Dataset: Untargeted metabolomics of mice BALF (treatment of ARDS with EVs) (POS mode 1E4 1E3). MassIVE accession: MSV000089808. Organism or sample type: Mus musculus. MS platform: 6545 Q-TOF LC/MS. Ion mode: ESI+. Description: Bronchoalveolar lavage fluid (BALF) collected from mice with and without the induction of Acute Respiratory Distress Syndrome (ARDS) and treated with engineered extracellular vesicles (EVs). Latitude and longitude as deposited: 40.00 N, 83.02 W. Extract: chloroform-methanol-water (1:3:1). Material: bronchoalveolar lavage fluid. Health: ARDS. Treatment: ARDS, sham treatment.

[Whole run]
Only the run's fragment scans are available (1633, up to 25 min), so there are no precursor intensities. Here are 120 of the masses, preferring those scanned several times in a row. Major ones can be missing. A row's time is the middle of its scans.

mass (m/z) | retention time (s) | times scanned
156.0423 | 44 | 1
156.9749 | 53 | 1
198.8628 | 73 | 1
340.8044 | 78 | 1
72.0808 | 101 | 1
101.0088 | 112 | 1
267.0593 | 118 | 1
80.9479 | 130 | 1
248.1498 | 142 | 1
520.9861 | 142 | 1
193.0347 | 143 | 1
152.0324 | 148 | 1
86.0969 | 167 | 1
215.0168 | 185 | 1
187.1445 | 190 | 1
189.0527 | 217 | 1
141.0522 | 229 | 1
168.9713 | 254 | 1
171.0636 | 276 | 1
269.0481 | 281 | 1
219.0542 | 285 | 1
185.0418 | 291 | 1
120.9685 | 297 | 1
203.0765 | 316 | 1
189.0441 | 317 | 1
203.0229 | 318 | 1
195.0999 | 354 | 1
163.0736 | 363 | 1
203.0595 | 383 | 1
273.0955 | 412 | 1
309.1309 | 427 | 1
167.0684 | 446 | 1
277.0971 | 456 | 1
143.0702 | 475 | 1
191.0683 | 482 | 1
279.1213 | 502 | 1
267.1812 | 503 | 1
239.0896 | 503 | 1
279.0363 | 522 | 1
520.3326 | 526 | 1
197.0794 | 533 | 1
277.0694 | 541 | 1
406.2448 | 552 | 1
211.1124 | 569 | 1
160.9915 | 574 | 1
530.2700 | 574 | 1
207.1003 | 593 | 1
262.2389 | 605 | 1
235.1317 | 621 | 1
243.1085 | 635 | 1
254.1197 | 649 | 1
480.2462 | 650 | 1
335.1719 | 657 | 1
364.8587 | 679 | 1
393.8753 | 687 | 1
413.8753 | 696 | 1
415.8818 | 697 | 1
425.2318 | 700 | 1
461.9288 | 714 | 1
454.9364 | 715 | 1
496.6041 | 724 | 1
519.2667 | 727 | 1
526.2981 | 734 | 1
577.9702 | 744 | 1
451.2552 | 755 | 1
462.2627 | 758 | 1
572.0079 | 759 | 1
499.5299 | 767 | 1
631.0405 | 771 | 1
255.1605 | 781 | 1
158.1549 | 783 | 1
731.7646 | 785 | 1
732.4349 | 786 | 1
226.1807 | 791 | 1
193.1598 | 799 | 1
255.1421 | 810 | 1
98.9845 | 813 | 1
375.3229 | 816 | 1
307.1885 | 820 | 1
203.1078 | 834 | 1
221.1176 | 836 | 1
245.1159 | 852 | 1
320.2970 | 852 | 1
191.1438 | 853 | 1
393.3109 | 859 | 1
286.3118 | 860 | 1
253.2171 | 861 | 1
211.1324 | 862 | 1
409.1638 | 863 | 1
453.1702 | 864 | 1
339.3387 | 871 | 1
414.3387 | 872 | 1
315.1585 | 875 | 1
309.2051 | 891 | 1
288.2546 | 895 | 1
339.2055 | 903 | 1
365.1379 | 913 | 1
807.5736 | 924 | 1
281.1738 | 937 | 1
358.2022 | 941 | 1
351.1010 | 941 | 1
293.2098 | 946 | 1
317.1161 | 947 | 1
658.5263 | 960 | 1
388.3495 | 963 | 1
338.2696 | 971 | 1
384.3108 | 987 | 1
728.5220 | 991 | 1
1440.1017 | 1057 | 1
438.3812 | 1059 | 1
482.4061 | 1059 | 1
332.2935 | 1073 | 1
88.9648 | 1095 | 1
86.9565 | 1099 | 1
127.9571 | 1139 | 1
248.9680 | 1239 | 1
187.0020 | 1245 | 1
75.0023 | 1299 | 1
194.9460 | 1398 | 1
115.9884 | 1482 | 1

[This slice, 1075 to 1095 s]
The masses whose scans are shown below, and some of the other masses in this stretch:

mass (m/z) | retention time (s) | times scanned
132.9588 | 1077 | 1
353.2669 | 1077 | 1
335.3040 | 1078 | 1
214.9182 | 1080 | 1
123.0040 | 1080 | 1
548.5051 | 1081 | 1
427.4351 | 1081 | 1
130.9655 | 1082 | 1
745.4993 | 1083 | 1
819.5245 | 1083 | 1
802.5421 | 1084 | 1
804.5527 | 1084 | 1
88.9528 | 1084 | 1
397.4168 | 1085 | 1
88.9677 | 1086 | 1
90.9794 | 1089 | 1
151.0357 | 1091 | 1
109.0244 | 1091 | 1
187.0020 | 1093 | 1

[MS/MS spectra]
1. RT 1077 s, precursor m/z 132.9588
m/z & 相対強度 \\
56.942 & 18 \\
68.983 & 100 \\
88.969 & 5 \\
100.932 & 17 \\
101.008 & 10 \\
Likely inorganic or metal-containing ion. Estimated probability 0.80.

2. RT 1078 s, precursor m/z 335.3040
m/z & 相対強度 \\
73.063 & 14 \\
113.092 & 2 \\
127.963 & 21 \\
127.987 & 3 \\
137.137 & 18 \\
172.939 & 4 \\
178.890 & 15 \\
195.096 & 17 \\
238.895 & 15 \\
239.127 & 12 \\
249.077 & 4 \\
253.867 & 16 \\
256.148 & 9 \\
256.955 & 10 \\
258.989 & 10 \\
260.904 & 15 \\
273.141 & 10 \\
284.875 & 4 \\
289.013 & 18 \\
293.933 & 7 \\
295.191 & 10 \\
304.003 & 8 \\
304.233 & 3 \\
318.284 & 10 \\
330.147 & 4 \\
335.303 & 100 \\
Composition C19H40N2NaO+; not identified further. Another ion of the same compound would help confirm this. Much of the strong signal is not assigned to this ion.

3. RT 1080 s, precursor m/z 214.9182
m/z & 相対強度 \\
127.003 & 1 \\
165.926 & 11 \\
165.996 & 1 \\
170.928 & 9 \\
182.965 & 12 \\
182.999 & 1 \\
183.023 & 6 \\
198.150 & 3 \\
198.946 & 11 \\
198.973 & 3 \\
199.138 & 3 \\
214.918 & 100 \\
Likely inorganic or metal-containing ion. This scan alone may not settle the call. Estimated probability 0.78.

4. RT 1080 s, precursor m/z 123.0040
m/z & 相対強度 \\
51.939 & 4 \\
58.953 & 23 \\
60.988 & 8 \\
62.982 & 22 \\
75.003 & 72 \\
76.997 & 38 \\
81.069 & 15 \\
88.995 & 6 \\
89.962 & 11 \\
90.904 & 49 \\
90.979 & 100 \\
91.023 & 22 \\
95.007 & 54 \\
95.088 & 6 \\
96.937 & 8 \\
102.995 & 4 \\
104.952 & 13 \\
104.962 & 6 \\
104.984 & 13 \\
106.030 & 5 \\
Likely inorganic or metal-containing ion. This scan alone may not settle the call. Estimated probability 0.76.

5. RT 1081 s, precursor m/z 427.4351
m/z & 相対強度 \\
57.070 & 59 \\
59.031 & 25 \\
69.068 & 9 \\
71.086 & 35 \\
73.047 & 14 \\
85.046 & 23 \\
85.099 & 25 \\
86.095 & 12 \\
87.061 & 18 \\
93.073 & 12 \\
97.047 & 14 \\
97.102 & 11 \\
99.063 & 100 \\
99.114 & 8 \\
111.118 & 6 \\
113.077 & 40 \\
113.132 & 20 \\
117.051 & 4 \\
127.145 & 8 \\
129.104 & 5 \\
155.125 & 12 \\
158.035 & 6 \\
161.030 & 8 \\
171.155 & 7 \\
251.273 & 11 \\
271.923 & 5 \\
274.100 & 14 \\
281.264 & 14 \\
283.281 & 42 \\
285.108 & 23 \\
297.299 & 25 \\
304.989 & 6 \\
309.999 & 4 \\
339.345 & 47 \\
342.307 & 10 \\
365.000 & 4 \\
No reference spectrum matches. No formula scored well.

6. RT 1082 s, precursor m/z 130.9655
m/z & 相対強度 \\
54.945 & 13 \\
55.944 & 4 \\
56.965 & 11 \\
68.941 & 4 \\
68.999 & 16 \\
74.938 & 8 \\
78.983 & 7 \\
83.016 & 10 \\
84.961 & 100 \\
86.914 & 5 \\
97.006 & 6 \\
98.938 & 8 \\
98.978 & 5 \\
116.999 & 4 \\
Likely inorganic or metal-containing ion. Estimated probability 0.80.

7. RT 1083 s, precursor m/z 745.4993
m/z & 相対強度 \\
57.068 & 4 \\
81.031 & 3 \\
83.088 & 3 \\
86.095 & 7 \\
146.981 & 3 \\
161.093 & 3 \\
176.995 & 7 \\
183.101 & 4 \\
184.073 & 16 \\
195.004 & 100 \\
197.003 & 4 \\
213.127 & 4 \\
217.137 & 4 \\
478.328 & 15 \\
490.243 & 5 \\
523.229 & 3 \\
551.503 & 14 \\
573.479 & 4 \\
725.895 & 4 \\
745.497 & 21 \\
Tentative composition C38H75NaO10P+.

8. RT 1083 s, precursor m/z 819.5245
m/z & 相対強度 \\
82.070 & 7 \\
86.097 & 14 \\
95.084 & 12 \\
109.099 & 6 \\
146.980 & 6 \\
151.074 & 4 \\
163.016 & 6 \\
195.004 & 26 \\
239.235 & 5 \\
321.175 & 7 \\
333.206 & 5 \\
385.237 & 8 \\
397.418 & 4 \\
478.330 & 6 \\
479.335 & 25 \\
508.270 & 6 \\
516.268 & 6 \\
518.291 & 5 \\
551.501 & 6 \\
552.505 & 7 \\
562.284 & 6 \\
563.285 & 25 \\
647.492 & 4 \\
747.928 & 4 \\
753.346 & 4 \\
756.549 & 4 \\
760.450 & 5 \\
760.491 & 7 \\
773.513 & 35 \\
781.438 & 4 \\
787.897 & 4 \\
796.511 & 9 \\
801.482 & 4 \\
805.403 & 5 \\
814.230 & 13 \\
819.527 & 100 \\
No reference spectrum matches. No formula scored well. Neutral losses: C3H9N to 760.450.

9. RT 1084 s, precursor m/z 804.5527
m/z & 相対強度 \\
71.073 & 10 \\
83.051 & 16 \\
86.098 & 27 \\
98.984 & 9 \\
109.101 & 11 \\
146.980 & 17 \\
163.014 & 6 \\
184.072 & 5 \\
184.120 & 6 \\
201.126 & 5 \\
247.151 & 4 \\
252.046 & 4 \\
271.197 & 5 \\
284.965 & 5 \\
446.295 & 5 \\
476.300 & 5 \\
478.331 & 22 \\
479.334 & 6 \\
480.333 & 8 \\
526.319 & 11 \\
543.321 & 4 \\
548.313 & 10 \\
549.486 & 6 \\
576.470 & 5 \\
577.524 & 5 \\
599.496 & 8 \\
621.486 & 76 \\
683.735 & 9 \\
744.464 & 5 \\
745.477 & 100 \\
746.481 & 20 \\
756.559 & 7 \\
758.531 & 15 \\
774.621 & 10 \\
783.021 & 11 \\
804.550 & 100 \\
Likely the lipid PC 36:4 (C44H80NO8P, [M+Na]+). Estimated probability 0.82.

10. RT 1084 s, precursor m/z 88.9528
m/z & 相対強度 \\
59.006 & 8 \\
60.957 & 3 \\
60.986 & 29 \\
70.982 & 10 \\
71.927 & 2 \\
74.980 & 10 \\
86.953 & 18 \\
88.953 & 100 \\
Likely inorganic or metal-containing ion. Estimated probability 0.80.

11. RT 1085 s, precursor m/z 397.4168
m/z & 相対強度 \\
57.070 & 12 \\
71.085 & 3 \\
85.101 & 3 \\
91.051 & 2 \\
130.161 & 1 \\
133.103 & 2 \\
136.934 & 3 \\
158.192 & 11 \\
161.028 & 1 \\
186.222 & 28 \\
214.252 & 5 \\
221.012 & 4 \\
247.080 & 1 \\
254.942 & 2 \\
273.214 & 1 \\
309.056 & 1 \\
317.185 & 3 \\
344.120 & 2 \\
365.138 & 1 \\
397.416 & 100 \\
C25H53N2O+; most likely C25H52N2O as [M+H]+. No structure assigned. This scan alone may not settle the call. Estimated probability 0.89.
Ranked candidates for C25H52N2O [M+H]+:
  1,3-didodecylurea, CCCCCCCCCCCCNC(=O)NCCCCCCCCCCCC, p=28%
  1,1,3-trioctylurea, CCCCCCCCNC(=O)N(CCCCCCCC)CCCCCCCC, p=3%
  not listed, p=69%

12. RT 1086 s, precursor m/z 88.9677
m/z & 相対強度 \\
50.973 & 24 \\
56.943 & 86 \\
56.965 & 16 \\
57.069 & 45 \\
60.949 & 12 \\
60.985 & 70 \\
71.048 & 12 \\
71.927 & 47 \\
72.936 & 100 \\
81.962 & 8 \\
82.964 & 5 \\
Likely inorganic or metal-containing ion. Estimated probability 0.80.

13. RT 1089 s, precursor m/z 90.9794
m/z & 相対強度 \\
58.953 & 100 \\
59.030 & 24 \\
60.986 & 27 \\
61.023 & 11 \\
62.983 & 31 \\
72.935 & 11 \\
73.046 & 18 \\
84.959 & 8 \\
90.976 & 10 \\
Likely inorganic or metal-containing ion. Estimated probability 0.80.

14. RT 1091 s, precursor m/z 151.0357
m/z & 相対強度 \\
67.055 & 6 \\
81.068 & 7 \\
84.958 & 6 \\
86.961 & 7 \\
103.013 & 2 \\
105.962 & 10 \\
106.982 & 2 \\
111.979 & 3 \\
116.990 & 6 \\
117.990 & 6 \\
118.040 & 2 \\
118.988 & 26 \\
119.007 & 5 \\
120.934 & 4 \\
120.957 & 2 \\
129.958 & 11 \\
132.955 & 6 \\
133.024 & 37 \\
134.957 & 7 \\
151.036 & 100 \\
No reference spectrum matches. No formula scored well. Neutral losses: H2O to 133.024.

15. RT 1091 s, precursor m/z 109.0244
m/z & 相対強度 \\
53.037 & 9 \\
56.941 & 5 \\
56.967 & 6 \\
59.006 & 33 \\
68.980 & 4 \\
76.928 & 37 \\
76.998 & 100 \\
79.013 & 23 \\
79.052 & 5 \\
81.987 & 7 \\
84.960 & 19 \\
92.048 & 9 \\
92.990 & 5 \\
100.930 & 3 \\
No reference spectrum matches. No formula scored well. Neutral losses: CH2O to 79.013, CH4O to 76.998.

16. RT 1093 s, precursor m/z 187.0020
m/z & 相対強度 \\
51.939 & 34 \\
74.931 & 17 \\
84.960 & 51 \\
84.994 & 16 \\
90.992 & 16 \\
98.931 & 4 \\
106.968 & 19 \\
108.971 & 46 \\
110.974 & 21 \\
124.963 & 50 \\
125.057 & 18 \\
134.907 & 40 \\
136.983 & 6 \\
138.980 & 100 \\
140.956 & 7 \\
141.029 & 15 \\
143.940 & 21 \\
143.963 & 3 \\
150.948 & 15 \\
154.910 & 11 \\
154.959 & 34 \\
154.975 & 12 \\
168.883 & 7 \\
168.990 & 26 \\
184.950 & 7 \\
Tentative composition C3H8O7P+. This scan alone may not settle the call. Much of the strong signal is not assigned to this ion.

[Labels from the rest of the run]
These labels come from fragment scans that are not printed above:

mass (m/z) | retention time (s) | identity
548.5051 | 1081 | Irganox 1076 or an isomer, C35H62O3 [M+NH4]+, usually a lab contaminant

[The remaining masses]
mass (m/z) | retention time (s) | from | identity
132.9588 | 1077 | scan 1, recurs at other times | probably an inorganic or metal-containing ion (perhaps background, or a peak's tail)
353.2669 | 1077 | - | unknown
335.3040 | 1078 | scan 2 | probably C19H40N2NaO+ (the spectrum may be mixed)
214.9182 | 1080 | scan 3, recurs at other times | probably an inorganic or metal-containing ion (perhaps background, or a peak's tail)
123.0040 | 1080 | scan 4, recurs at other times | probably an inorganic or metal-containing ion (perhaps background, or a peak's tail)
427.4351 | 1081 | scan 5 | unknown
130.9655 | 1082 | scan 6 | probably an inorganic or metal-containing ion
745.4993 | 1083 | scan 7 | tentatively C38H75NaO10P+
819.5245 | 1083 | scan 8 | unknown
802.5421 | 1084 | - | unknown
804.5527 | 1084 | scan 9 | likely PC 36:4, C44H80NO8P [M+Na]+
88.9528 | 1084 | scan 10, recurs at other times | probably an inorganic or metal-containing ion (perhaps background, or a peak's tail)
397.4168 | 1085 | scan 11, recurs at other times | probably C25H52N2O [M+H]+ (perhaps background, or a peak's tail)
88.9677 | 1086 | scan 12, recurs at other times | probably an inorganic or metal-containing ion (perhaps background, or a peak's tail)
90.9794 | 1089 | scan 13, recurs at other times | probably an inorganic or metal-containing ion (perhaps background, or a peak's tail)
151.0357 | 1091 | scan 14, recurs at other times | unknown (perhaps background, or a peak's tail)
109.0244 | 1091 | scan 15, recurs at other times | unknown (perhaps background, or a peak's tail)
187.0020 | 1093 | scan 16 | tentatively C3H8O7P+ (the spectrum may be mixed)